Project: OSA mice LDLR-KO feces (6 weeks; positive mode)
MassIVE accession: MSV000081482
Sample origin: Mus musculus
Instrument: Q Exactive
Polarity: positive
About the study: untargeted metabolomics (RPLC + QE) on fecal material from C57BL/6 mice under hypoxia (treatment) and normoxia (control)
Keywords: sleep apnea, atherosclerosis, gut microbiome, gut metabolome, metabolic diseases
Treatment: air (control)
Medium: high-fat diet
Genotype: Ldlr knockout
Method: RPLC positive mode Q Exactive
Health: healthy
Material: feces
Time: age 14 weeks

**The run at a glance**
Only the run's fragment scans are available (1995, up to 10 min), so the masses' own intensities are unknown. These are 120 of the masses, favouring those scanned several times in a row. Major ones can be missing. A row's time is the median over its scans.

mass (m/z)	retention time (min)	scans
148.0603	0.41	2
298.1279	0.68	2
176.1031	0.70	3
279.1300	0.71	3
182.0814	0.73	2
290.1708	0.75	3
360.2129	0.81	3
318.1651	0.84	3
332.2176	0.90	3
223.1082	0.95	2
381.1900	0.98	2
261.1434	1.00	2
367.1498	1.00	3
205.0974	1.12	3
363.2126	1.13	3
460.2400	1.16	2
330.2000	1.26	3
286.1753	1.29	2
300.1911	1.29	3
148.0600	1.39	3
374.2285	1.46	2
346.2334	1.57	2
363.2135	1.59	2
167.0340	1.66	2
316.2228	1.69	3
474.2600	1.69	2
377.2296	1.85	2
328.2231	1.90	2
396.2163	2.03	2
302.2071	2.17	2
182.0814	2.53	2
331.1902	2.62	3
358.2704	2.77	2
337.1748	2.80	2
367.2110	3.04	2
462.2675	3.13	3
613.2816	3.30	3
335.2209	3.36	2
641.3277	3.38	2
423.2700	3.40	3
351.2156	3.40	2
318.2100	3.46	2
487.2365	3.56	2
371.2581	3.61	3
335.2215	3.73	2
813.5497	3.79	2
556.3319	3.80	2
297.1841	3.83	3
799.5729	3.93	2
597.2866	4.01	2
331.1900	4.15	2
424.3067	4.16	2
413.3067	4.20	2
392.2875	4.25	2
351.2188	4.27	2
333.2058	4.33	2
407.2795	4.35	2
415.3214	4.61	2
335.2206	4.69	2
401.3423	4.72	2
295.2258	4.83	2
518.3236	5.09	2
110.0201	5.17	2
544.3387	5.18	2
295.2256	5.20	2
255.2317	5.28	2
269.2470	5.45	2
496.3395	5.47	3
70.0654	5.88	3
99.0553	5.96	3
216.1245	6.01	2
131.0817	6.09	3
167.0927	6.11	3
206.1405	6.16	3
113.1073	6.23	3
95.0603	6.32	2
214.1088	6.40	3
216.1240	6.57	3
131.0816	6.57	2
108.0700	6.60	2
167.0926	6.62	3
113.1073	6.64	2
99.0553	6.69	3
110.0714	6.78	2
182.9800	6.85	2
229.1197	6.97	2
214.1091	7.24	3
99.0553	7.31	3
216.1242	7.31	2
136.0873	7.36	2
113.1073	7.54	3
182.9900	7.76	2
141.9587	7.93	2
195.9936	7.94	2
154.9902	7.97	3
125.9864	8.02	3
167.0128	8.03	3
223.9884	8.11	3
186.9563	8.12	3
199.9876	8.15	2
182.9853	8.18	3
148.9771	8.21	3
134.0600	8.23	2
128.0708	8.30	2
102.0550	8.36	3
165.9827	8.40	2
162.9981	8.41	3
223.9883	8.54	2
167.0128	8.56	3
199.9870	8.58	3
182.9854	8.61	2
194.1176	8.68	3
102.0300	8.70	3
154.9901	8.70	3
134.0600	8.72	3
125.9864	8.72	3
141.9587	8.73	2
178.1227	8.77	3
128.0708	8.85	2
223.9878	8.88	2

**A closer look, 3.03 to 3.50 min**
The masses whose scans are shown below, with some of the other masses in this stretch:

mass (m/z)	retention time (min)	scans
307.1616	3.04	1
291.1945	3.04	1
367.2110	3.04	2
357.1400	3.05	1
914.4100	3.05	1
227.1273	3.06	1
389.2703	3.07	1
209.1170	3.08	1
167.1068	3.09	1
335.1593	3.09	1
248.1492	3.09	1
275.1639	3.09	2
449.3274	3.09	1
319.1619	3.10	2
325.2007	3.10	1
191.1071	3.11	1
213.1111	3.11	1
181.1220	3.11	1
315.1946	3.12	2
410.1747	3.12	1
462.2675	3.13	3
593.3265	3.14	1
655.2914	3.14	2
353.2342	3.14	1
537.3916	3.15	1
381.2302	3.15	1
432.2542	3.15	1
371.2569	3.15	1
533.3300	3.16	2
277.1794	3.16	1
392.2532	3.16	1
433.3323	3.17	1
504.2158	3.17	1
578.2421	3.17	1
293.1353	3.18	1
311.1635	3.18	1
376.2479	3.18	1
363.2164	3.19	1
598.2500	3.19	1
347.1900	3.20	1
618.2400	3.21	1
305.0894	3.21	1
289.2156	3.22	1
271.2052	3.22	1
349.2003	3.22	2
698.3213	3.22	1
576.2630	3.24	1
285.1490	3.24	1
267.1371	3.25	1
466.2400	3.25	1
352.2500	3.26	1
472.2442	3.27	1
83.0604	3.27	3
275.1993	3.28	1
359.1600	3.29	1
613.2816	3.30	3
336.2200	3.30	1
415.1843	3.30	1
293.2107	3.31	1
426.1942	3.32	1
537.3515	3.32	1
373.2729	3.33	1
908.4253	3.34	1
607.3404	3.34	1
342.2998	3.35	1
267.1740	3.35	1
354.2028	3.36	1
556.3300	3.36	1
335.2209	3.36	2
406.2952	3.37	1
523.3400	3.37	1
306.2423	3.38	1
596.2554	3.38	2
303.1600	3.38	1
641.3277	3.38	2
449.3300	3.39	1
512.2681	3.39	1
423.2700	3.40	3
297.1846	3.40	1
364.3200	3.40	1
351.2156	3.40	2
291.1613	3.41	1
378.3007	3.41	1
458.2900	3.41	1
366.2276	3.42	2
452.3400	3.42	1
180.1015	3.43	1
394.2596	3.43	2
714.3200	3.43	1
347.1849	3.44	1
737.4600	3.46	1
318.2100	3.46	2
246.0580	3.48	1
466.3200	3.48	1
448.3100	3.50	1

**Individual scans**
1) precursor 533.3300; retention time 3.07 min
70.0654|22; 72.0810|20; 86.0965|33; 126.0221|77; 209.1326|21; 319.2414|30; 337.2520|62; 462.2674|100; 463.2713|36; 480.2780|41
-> Likely Taurocholic acid, CC(CCC(=O)NCCS(=O)(=O)O)C1CCC2C3C(O)CC4CC(O)CCC4(C)C3CC(O)C12C or a close isomer (C26H45NO7S, [M+NH4]+). Estimated probability 0.89. Class: Steroids and steroid derivatives.
Fragment ions:
  70.0654 C4H8N+
  72.0810 C4H10N+
  86.0965 C5H12N+
  126.0221 C2H8NO3S+
  462.2674 C26H40NO4S+
  480.2780 C26H42NO5S+ (2 H2O + NH3 lost)
Chance of each structure for C26H45NO7S [M+NH4]+:
  Taurocholic acid, CC(CCC(=O)NCCS(=O)(=O)O)C1CCC2C3C(O)CC4CC(O)CCC4(C)C3CC(O)C12C, p=32%
  CC(CCC(=O)NCCS(=O)(=O)O)C1CCC2C3(O)CCC4CC(O)CCC4(C)C3CC(O)C12C, p=8%
  taurohyocholic acid, CC(CCC(=O)NCCS(=O)(=O)O)C1CCC2C3C(O)C(O)C4CC(O)CCC4(C)C3CCC12C, p=8%
  CC(CCC(=O)NCCS(=O)(=O)O)C1CCC2C3CC(O)C4CC(O)CCC4(C)C3CC(O)C12C, p=5%
  CC(CCC(=O)NCCS(=O)(=O)O)C1CCC2C3C(O)CC4(O)CC(O)CCC4(C)C3CCC12C, p=4%
  other, p=43%

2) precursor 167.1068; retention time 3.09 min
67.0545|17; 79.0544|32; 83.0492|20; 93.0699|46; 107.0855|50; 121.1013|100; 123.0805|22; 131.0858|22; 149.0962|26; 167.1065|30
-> Precursor ion composition C10H15O2+; no structure assigned.
Fragment ions:
  67.0545 C5H7+ (C5H8O2 lost)
  79.0544 C6H7+ (C4H8O2 lost)
  83.0492 C5H7O+ (C5H8O lost)
  93.0699 C7H9+ (C3H6O2 lost)
  107.0855 C8H11+ (C2H4O2 lost)
  121.1013 C9H13+ (CH2O2 lost)
  123.0805 C8H11O+ (C2H4O lost)
  131.0858 C10H11+ (2 H2O lost)
  149.0962 C10H13O+ (H2O lost)
  167.1065 precursor

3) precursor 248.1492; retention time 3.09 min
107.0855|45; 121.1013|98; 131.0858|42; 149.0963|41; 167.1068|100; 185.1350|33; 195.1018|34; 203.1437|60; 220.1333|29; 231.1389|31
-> The ion is C11H22NO5+. Estimated probability 1.00.
Fragment ions:
  107.0855 C8H11+
  121.1013 C9H13+
  131.0858 C10H11+
  149.0963 C10H13O+
  167.1068 C10H15O2+
  195.1018 C11H15O3+ (2 H2O + NH3 lost)

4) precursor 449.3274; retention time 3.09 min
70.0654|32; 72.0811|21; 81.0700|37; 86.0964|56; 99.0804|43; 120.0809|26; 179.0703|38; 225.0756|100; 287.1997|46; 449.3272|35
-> By mass alone: 120.0809 C8H10N+, 86.0964 C5H12N+, 81.0700 C6H9+, 72.0811 C4H10N+, 70.0654 C4H8N+. Possible markers: 120.0809 (phenylalanine immonium), 86.0964 (leucine or isoleucine immonium), 70.0654 (proline immonium).

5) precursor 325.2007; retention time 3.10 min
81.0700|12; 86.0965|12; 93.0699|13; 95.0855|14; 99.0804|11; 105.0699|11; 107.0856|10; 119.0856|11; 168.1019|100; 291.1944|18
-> By mass alone: 119.0856 C9H11+, 107.0856 C8H11+, 105.0699 C8H9+, 95.0855 C7H11+, 93.0699 C7H9+, 86.0965 C5H12N+, 81.0700 C6H9+.

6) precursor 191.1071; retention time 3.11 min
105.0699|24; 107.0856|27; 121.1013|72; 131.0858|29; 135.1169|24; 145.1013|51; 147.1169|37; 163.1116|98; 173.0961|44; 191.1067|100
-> The ion is C12H15O2+. A better scan would help confirm this. Estimated probability 0.97.
Fragment ions:
  105.0699 C8H9+ (C4H6O2 lost)
  107.0856 C8H11+ (C4H4O2 lost)
  121.1013 C9H13+ (C3H2O2 lost)
  131.0858 C10H11+ (C2H4O2 lost)
  135.1169 C10H15+ (C2O2 lost)
  145.1013 C11H13+ (CH2O2 lost)
  147.1169 C11H15+ (CO2 lost)
  163.1116 C11H15O+ (CO lost)
  173.0961 C12H13O+ (H2O lost)
  191.1067 precursor

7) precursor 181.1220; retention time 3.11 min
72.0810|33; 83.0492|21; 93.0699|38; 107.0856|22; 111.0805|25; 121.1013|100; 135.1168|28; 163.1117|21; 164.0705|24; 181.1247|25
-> The ion is C11H17O2+. Estimated probability 1.00.
Fragment ions:
  83.0492 C5H7O+ (C6H10O lost)
  93.0699 C7H9+ (C4H8O2 lost)
  107.0856 C8H11+ (C3H6O2 lost)
  111.0805 C7H11O+ (C4H6O lost)
  121.1013 C9H13+ (C2H4O2 lost)
  135.1168 C10H15+ (CH2O2 lost)
  163.1117 C11H15O+ (H2O lost)

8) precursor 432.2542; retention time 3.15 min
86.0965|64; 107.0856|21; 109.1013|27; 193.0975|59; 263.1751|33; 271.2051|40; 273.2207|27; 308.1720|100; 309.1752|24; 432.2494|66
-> By mass alone: 109.1013 C8H13+, 107.0856 C8H11+, 86.0965 C5H12N+. Possible markers: 86.0965 (leucine or isoleucine immonium).

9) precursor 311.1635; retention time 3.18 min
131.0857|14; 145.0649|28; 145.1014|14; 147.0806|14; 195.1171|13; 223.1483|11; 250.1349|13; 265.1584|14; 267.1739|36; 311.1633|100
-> Precursor ion composition C20H23O3+; no structure assigned.
Fragment ions:
  131.0857 C10H11+ (C10H12O3 lost)
  145.0649 C10H9O+ (C10H14O2 lost)
  145.1014 C11H13+ (C9H10O3 lost)
  147.0806 C10H11O+ (C10H12O2 lost)
  195.1171 C15H15+ (C5H8O3 lost)
  223.1483 C17H19+ (C3H4O3 lost)
  250.1349 C18H18O+•
  265.1584 C19H21O+ (CH2O2 lost)
  267.1739 C19H23O+ (CO2 lost)
  311.1633 precursor

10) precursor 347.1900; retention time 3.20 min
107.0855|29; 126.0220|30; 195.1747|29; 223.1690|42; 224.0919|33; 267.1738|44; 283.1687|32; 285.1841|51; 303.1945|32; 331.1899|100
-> By mass alone: 107.0855 C8H11+.

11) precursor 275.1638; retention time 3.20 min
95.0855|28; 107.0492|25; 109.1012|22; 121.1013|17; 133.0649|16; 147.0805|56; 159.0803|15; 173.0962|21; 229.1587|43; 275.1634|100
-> Tentatively Podocarpic acid, CC1(C(=O)O)CCCC2(C)c3cc(O)ccc3CCC12 (C17H22O3, [M+H]+). Estimated probability 0.55. Class: Prenol lipids.
Fragment ions:
  95.0855 C7H11+ (C10H12O3 lost)
  107.0492 C7H7O+ (C10H16O2 lost)
  109.1012 C8H13+ (C9H10O3 lost)
  121.1013 C9H13+ (C8H10O3 lost)
  133.0649 C9H9O+ (C8H14O2 lost)
  147.0805 C10H11O+ (C7H12O2 lost)
  159.0803 C11H11O+ (C6H12O2 lost)
  173.0962 C12H13O+ (C5H10O2 lost)
  229.1587 C16H21O+ (CH2O2 lost)
  275.1634 precursor
Chance of each structure for C17H22O3 [M+H]+:
  Podocarpic acid, CC1(C(=O)O)CCCC2(C)c3cc(O)ccc3CCC12, p=55%
  13-Hydroxy-8,11,13-podocarpatrien-18-oic acid, CC1(C(=O)O)CCCC2(C)c3ccc(O)cc3CCC12, p=16%
  other, p=29%

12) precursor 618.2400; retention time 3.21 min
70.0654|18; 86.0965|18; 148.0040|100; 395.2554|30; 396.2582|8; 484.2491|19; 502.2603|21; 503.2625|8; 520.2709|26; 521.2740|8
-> Tentatively 3-Sulfocholyltaurine, CC(CCC(=O)NCCS(=O)(=O)O)C1CCC2C3C(O)CC4CC(OS(=O)(=O)O)CCC4(C)C3CC(O)C12C or a related isomer (C26H45NO10S2, [M+Na]+). Estimated probability 0.51. Class: Steroids and steroid derivatives.
Fragment ions:
  70.0654 C4H8N+
  86.0965 C5H12N+
  520.2709 C26H43NNaO6S+ (H2O4S lost)
Chance of each structure for C26H45NO10S2 [M+Na]+:
  3-Sulfocholyltaurine, CC(CCC(=O)NCCS(=O)(=O)O)C1CCC2C3C(O)CC4CC(OS(=O)(=O)O)CCC4(C)C3CC(O)C12C, p=14%
  CC(CCC(=O)NCCS(=O)(=O)O)C1CCC2C3C(OS(=O)(=O)O)CC4CC(O)CCC4(C)C3CC(O)C12C, p=4%
  other, p=82%

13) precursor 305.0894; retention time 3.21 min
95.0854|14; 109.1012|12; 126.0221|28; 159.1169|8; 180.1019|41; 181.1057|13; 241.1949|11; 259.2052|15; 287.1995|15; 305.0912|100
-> By mass alone: 109.1012 C8H13+, 95.0854 C7H11+.

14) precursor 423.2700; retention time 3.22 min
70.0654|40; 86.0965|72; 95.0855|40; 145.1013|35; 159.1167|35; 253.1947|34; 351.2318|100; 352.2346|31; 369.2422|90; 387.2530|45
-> By mass alone: 159.1167 C12H15+, 145.1013 C11H13+, 95.0855 C7H11+, 86.0965 C5H12N+, 70.0654 C4H8N+. Possible markers: 86.0965 (leucine or isoleucine immonium), 70.0654 (proline immonium).

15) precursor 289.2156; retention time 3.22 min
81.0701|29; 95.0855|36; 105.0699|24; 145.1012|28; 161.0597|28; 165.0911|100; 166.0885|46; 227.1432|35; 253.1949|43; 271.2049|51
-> The ion is C19H29O2+. Estimated probability 1.00.
Fragment ions:
  81.0701 C6H9+
  95.0855 C7H11+ (C12H18O2 lost)
  105.0699 C8H9+ (C11H20O2 lost)
  145.1012 C11H13+ (C8H16O2 lost)
  161.0597 C10H9O2+ (C9H20 lost)
  165.0911 C10H13O2+ (C9H16 lost)
  227.1432 C16H19O+
  253.1949 C19H25+ (2 H2O lost)
  271.2049 C19H27O+ (H2O lost)
Chance of each structure for C19H28O2 [M+H]+:
  CC12CCCC1C1CCC3CC(=O)C(=O)CC3(C)C1CC2, p=4%
  CC12CCC3C(CCC4CCCCC43C)C1CC(=O)C2=O, p=4%
  Dehydroepiandrosterone, CC12CCC3C(CC=C4CC(O)CCC43C)C1CCC2=O, p=3%
  other, p=89%

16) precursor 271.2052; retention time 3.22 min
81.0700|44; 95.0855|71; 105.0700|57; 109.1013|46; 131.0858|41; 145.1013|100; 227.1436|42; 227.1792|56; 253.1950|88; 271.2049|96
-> The ion is C19H27O+. Estimated probability 1.00.
Fragment ions:
  81.0700 C6H9+ (C13H18O lost)
  95.0855 C7H11+ (C12H16O lost)
  105.0700 C8H9+ (C11H18O lost)
  109.1013 C8H13+ (C11H14O lost)
  131.0858 C10H11+ (C9H16O lost)
  145.1013 C11H13+ (C8H14O lost)
  227.1436 C16H19O+ (C3H8 lost)
  227.1792 C17H23+ (C2H4O lost)
  253.1950 C19H25+ (H2O lost)
  271.2049 precursor

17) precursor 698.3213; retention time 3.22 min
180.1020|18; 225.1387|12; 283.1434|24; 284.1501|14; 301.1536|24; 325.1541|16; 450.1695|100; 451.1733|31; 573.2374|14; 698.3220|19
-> Ion C35H48N5O8S+, likely [M+H]+ of C35H47N5O8S; structure open. Estimated probability 0.85. Class: Tetrapyrroles and derivatives.
Fragment ions:
  180.1020 C10H14NO2+
  573.2374 C28H37N4O7S+ (C7H11NO lost)
  698.3220 precursor

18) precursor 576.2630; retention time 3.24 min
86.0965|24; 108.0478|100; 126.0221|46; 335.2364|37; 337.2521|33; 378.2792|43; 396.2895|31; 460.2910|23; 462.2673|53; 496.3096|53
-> Ion C27H46NO8S2+, likely [M+H-H2O]+ of C27H47NO9S2; structure open. A better scan would help confirm this. Estimated probability 0.74.
Fragment ions:
  86.0965 C5H12N+
  108.0478 C3H10NOS+
  126.0221 C2H8NO3S+
  335.2364 C24H31O+
  337.2521 C24H33O+
  378.2792 C26H36NO+
  396.2895 C26H38NO2+
  462.2673 C26H40NO4S+
  496.3096 C27H46NO5S+ (SO3 lost)
Chance of each structure for C27H47NO9S2 [M+H-H2O]+:
  CC(CCC(=O)NCCS(=O)(=O)O)C1CCC2C3C(O)CC4CC(OS(C)(=O)=O)CCC4(C)C3CC(O)C12C (in silico), p=10%
  other, p=90%

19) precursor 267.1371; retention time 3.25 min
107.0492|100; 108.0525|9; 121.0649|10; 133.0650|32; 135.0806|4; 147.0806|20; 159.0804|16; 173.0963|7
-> Ion C18H19O2+, likely [M+H]+ of C18H18O2; structure open. Estimated probability 0.77.
Fragment ions:
  107.0492 C7H7O+ (C11H12O lost)
  121.0649 C8H9O+ (C10H10O lost)
  133.0650 C9H9O+ (C9H10O lost)
  135.0806 C9H11O+ (C9H8O lost)
  147.0806 C10H11O+ (C8H8O lost)
  159.0804 C11H11O+ (C7H8O lost)
  173.0963 C12H13O+ (C6H6O lost)
Chance of each structure for C18H18O2 [M+H]+:
  4b,5,6,10b,11,12-hexahydrochrysene-2,8-diol, Oc1ccc2c(c1)CCC1c3ccc(O)cc3CCC21, p=8%
  Oc1ccc2c(c1)CCC1(C2)Cc2ccc(O)cc2C1, p=5%
  Oc1ccc2c(c1)CC1(CC2)Cc2ccc(O)cc2C1, p=4%
  other, p=83%

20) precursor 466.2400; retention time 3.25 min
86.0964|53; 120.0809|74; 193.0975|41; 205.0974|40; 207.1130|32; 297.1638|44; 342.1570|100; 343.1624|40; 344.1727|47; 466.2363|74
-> By mass alone: 120.0809 C8H10N+, 86.0964 C5H12N+. Possible markers: 120.0809 (phenylalanine immonium), 86.0964 (leucine or isoleucine immonium).

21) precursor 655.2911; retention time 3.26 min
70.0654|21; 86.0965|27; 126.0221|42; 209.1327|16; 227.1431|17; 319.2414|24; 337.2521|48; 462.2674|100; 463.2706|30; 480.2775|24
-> Ion C28H51N2O11S2+, likely [M+NH4]+ of C28H47NO11S2; structure open. Estimated probability 0.75. Class: Steroids and steroid derivatives.
Fragment ions:
  70.0654 C4H8N+
  86.0965 C5H12N+
  126.0221 C2H8NO3S+
  227.1431 C16H19O+

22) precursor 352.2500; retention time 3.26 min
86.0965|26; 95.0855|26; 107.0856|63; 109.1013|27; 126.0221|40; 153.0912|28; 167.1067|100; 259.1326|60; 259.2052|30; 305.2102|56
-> The ion is C20H34NO4+. Estimated probability 1.00.
Fragment ions:
  95.0855 C7H11+
  107.0856 C8H11+
  109.1013 C8H13+
  153.0912 C9H13O2+ (C11H21NO2 lost)
  167.1067 C10H15O2+ (C10H19NO2 lost)
  259.2052 C18H27O+ (C2H7NO3 lost)
  305.2102 C19H29O3+ (CH5NO lost)

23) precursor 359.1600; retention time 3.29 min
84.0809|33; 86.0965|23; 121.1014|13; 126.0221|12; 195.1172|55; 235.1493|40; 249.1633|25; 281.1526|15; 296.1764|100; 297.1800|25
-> By mass alone: 121.1014 C9H13+, 86.0965 C5H12N+, 84.0809 C5H10N+. Possible markers: 86.0965 (leucine or isoleucine immonium), 84.0809 (lysine or pipecolate immonium).

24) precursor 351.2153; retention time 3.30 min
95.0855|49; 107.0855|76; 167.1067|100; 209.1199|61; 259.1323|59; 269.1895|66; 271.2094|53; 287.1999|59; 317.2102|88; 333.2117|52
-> Mass differences fit CH2O2 + H2O to 287.1999. By mass alone: 107.0855 C8H11+, 95.0855 C7H11+.

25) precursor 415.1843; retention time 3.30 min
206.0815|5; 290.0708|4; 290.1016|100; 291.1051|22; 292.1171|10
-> Best ion formula, uncertain: C22H27N2O6+. Estimated probability 0.50.
Fragment ions:
  206.0815 C11H12NO3+
  290.1016 C15H16NO5+ (C7H11NO lost)
  292.1171 C15H18NO5+ (C7H9NO lost)

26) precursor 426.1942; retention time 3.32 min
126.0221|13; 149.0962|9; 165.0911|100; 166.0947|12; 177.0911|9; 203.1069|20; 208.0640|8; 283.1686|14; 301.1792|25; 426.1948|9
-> Ion C21H32NO6S+, likely [M+H]+ of C21H31NO6S; structure open. Estimated probability 0.83.
Fragment ions:
  126.0221 C2H8NO3S+
  149.0962 C10H13O+
  165.0911 C10H13O2+
  177.0911 C11H13O2+
  203.1069 C13H15O2+
  208.0640 C7H14NO4S+
  283.1686 C19H23O2+
  301.1792 C19H25O3+ (C2H7NO3S lost)
  426.1948 precursor

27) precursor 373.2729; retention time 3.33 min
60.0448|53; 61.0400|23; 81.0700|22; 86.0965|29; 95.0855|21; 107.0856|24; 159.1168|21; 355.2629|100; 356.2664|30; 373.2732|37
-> Mass differences fit H2O to 355.2629. By mass alone: 159.1168 C12H15+, 107.0856 C8H11+, 95.0855 C7H11+, 86.0965 C5H12N+, 81.0700 C6H9+, 60.0448 C2H6NO+. Possible markers: 86.0965 (leucine or isoleucine immonium).

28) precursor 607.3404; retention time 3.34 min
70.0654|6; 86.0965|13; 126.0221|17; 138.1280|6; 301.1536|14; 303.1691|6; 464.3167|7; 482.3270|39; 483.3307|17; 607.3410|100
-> By mass alone: 138.1280 C9H16N+, 86.0965 C5H12N+, 70.0654 C4H8N+. Possible markers: 86.0965 (leucine or isoleucine immonium). Ranked ion formulas (unconfirmed): C32H51N2O7S+, score 0.21.

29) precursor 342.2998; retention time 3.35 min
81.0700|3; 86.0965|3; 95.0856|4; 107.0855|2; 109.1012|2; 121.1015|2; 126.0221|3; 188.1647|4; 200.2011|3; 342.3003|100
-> Best ion formula, uncertain: C20H40NO3+. Estimated probability 0.73.
Fragment ions:
  81.0700 C6H9+
  86.0965 C5H12N+
  95.0856 C7H11+
  107.0855 C8H11+
  109.1012 C8H13+
  121.1015 C9H13+
  188.1647 C10H22NO2+ (C10H18O lost)
  200.2011 C12H26NO+ (C8H14O2 lost)
  342.3003 precursor

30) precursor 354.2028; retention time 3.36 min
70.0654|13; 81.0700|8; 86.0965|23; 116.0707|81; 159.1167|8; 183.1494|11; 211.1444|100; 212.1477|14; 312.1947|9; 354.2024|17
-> Ion C17H28N3O5+, likely [M+H]+ of C17H27N3O5; structure open. Estimated probability 0.73.
Fragment ions:
  70.0654 C4H8N+
  81.0700 C6H9+
  86.0965 C5H12N+
  116.0707 C5H10NO2+
  159.1167 C12H15+ (C5H13N3O5 lost)
  183.1494 C10H19N2O+ (C7H9NO4 lost)
  211.1444 C11H19N2O2+ (C6H9NO3 lost)
  354.2024 precursor

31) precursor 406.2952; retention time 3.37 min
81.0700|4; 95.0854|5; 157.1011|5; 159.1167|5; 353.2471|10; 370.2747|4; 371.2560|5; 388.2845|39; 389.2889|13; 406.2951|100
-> Ion C24H40NO4+, likely [M+H]+ of C24H39NO4; structure open. Estimated probability 0.77. Class: Steroids and steroid derivatives.
Fragment ions:
  81.0700 C6H9+
  95.0854 C7H11+
  157.1011 C12H13+
  159.1167 C12H15+
  353.2471 C24H33O2+ (2 H2O + NH3 lost)
  370.2747 C24H36NO2+ (2 H2O lost)
  371.2560 C24H35O3+ (H2O + NH3 lost)
  388.2845 C24H38NO3+ (H2O lost)
  406.2951 precursor
Chance of each structure for C24H39NO4 [M+H]+:
  CC(CCC(=O)O)C1CCC2C3C(=NO)CC4CC(O)CCC4(C)C3CCC12C, p=13%
  CC(CCC(=O)O)C1CCC2C3NC(=O)CC4CC(O)CCC4(C)C3CCC12C, p=10%
  CC(CCC(=O)O)C1CCC2C3CCC4CC(O)CCC4(C)C3CC(=O)NC12C, p=6%
  CC(CCC(=O)O)C1CCC2C3C(N)C(=O)C4CC(O)CCC4(C)C3CCC12C (in silico), p=6%
  CC(CCC(=O)O)C1CCC2C1(C)CCC1C3(C)CCC(O)CC3CC(=O)C12N, p=4%
  other, p=61%

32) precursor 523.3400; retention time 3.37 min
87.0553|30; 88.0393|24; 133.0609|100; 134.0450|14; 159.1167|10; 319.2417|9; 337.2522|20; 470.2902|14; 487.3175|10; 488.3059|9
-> Ion C28H47N2O7+, likely [M+H]+ of C28H46N2O7; structure open. Estimated probability 0.95. Class: Steroids and steroid derivatives.
Fragment ions:
  87.0553 C3H7N2O+
  88.0393 C3H6NO2+
  133.0609 C4H9N2O3+
  134.0450 C4H8NO4+
  159.1167 C12H15+
  470.2902 C28H40NO5+ (2 H2O + NH3 lost)
  487.3175 C28H43N2O5+ (2 H2O lost)

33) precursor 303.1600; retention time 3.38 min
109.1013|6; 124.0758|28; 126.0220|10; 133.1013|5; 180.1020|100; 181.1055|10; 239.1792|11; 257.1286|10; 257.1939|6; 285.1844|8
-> Best ion formula, uncertain: C18H23O4+. This ion alone may not settle the call. Much of the strong signal is not assigned to this ion.

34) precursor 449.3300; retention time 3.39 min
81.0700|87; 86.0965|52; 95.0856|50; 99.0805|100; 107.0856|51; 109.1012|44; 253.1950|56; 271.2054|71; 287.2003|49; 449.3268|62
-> By mass alone: 109.1012 C8H13+, 107.0856 C8H11+, 95.0856 C7H11+, 86.0965 C5H12N+, 81.0700 C6H9+. Possible markers: 86.0965 (leucine or isoleucine immonium).

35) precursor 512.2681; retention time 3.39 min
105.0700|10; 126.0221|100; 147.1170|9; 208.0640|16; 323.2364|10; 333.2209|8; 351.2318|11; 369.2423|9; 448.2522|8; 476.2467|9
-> Ion C26H42NO7S+, likely [M+H]+ of C26H41NO7S; structure open. Estimated probability 0.85. Class: Steroids and steroid derivatives.
Fragment ions:
  105.0700 C8H9+
  126.0221 C2H8NO3S+
  147.1170 C11H15+
  208.0640 C7H14NO4S+
  323.2364 C23H31O+
  333.2209 C24H29O+
  351.2318 C24H31O2+
  369.2423 C24H33O3+
  448.2522 C25H38NO4S+ (CH2O2 + H2O lost)
  476.2467 C26H38NO5S+ (2 H2O lost)

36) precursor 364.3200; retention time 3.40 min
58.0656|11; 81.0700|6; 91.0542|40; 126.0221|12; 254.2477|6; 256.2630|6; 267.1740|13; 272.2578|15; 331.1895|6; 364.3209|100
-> The ion is C23H42NO2+. Estimated probability 0.96.
Fragment ions:
  58.0656 C3H8N+
  81.0700 C6H9+
  91.0542 C7H7+
  254.2477 C16H32NO+ (C7H10O lost)
  256.2630 C16H34NO+ (C7H8O lost)
  272.2578 C16H34NO2+ (C7H8 lost)
  364.3209 precursor
Chance of each structure for C23H42NO2 [M]+:
  benzoxonium chloride, CCCCCCCCCCCC[N+](CCO)(CCO)Cc1ccccc1, p=6%
  C[N+](C)(CCCCCCCCCCCCC(O)CO)Cc1ccccc1 (in silico), p=6%
  other, p=88%

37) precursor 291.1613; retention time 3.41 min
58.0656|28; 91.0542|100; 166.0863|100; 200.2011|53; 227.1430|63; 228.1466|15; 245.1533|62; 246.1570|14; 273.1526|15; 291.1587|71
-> Ion C17H23O4+, likely [M+H]+ of C17H22O4; structure open. Estimated probability 0.71.
Fragment ions:
  91.0542 C7H7+
  227.1430 C16H19O+ (CH2O2 + H2O lost)
  245.1533 C16H21O2+ (CH2O2 lost)
  291.1587 precursor

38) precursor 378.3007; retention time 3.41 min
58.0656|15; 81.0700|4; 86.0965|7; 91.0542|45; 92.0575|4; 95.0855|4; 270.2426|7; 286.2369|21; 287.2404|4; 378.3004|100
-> The ion is C23H40NO3+. Estimated probability 0.96.
Fragment ions:
  58.0656 C3H8N+
  81.0700 C6H9+
  86.0965 C5H12N+
  91.0542 C7H7+
  95.0855 C7H11+
  270.2426 C16H32NO2+ (C7H8O lost)
  286.2369 C16H32NO3+ (C7H8 lost)
  378.3004 precursor

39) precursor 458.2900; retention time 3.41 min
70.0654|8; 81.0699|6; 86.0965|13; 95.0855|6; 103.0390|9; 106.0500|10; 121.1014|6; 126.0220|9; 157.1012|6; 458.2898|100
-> Best ion formula, uncertain: C27H40NO5+. A better scan would help confirm this. Estimated probability 0.87.
Fragment ions:
  70.0654 C4H8N+
  81.0699 C6H9+
  86.0965 C5H12N+
  95.0855 C7H11+
  103.0390 C4H7O3+
  106.0500 C3H8NO3+
  121.1014 C9H13+
  157.1012 C12H13+
  458.2898 precursor

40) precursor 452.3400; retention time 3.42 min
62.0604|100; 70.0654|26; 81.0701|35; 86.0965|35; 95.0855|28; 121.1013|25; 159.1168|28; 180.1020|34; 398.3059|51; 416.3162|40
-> Best ion formula, uncertain: C26H46NO5+. Estimated probability 0.80. Class: Steroids and steroid derivatives.
Fragment ions:
  62.0604 C2H8NO+
  70.0654 C4H8N+
  81.0701 C6H9+
  86.0965 C5H12N+
  95.0855 C7H11+
  121.1013 C9H13+
  159.1168 C12H15+
  180.1020 C10H14NO2+
  398.3059 C26H40NO2+ (3 H2O lost)
  416.3162 C26H42NO3+ (2 H2O lost)
Chance of each structure for C26H45NO5 [M+H]+:
  CC(CCC(=O)NCCO)C1CCC2C3C(O)C(O)C4CC(O)CCC4(C)C3CCC12C (in silico), p=20%
  other, p=80%

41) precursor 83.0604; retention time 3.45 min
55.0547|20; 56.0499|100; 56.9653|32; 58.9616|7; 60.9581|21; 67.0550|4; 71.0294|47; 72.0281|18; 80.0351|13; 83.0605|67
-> The ion is C4H7N2+. A better scan would help confirm this.

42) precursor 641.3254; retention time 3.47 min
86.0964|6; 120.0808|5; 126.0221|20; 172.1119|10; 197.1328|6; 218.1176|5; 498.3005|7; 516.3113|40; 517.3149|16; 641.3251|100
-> By mass alone: 172.1119 C12H14N+, 120.0808 C8H10N+, 86.0964 C5H12N+. Possible markers: 86.0964 (leucine or isoleucine immonium). Ranked ion formulas (unconfirmed): C31H49N2O12+, score 0.13.

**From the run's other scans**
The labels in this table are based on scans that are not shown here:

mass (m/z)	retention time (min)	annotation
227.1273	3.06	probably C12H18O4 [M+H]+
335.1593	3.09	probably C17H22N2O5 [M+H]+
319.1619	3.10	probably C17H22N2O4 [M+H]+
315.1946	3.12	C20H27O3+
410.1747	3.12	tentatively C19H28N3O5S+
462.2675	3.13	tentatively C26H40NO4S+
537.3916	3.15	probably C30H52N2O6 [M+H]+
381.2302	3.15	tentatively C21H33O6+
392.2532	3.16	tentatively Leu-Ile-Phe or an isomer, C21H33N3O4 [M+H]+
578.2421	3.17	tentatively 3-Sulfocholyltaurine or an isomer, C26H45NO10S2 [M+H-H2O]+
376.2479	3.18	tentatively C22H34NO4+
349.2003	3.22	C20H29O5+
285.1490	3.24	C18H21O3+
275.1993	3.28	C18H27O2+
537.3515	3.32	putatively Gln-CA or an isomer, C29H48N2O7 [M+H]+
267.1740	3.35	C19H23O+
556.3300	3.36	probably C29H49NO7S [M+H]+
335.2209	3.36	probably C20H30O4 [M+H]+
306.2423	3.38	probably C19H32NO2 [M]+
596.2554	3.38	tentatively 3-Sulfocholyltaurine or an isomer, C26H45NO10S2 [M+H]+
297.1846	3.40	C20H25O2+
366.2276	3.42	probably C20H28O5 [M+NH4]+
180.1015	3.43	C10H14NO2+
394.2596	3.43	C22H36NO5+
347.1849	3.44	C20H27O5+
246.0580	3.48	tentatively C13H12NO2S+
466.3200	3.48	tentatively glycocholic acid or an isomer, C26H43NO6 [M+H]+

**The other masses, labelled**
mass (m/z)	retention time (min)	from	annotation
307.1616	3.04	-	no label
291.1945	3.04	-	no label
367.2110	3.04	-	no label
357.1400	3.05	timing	probably [M+Na]+ of the molecule that gives 335.1593 (C17H22N2O5)
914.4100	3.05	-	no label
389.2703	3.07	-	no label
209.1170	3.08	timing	probably [M+H-H2O]+ of the molecule that gives 227.1273 (C12H18O4)
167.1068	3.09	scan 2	C10H15O2+
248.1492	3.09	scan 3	C11H22NO5+
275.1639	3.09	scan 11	tentatively Podocarpic acid, C17H22O3 [M+H]+
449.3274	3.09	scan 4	no label
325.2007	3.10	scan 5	no label
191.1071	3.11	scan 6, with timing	probably [M+H-2H2O]+ of the molecule that gives 227.1273 (C12H18O4)
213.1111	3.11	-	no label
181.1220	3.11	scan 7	C11H17O2+
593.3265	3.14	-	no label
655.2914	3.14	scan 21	probably C28H47NO11S2 [M+NH4]+
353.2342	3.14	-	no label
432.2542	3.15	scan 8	no label
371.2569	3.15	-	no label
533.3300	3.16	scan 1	likely Taurocholic acid or an isomer, C26H45NO7S [M+NH4]+
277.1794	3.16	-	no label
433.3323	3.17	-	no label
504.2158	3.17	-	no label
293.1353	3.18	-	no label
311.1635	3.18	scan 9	C20H23O3+
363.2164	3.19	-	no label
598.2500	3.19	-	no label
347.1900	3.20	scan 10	no label
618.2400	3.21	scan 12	tentatively 3-Sulfocholyltaurine or an isomer, C26H45NO10S2 [M+Na]+
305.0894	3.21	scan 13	no label
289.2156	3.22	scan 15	C19H29O2+
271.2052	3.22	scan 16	C19H27O+
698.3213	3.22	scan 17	probably C35H47N5O8S [M+H]+
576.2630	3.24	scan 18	probably C27H47NO9S2 [M+H-H2O]+
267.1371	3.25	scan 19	probably C18H18O2 [M+H]+
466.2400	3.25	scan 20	no label
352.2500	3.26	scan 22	C20H34NO4+
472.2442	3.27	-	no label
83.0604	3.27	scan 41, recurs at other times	probably C4H7N2+ (perhaps background, or a peak's tail)
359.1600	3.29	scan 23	no label
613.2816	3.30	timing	probably [M+NH4]+ of the molecule that gives 596.2554 (tentatively 3-Sulfocholyltaurine or an isomer)
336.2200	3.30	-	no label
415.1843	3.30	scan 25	tentatively C22H27N2O6+
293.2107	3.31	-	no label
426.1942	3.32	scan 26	probably C21H31NO6S [M+H]+
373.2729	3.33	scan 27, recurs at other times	no label (perhaps background, or a peak's tail)
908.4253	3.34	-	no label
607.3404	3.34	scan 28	no label
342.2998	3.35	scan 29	tentatively C20H40NO3+
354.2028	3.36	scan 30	probably C17H27N3O5 [M+H]+
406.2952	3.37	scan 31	probably C24H39NO4 [M+H]+
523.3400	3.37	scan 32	probably C28H46N2O7 [M+H]+
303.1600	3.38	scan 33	tentatively C18H23O4+ (the spectrum may be mixed)
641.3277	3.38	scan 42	no label
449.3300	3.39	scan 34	no label
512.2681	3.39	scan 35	probably C26H41NO7S [M+H]+
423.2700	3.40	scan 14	no label
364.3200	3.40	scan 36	C23H42NO2+
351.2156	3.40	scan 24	no label
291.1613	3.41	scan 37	probably C17H22O4 [M+H]+
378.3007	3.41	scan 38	C23H40NO3+
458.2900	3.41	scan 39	tentatively C27H40NO5+
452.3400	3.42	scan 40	tentatively C26H46NO5+
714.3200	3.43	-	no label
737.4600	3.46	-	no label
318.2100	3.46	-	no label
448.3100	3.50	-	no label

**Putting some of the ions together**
- At 3.06 min, 3 masses probably come from one molecule, C12H18O4: 227.1273 [M+H]+, 209.1170 [M+H-H2O]+ and 191.1071 [M+H-2H2O]+.
- At 3.09 min, 2 masses probably come from one molecule, C17H22N2O5: 335.1593 [M+H]+ and 357.1400 [M+Na]+.
- At 3.38 min, 2 masses probably come from one molecule, tentatively 3-Sulfocholyltaurine or an isomer (C26H45NO10S2): 596.2554 [M+H]+ and 613.2816 [M+NH4]+.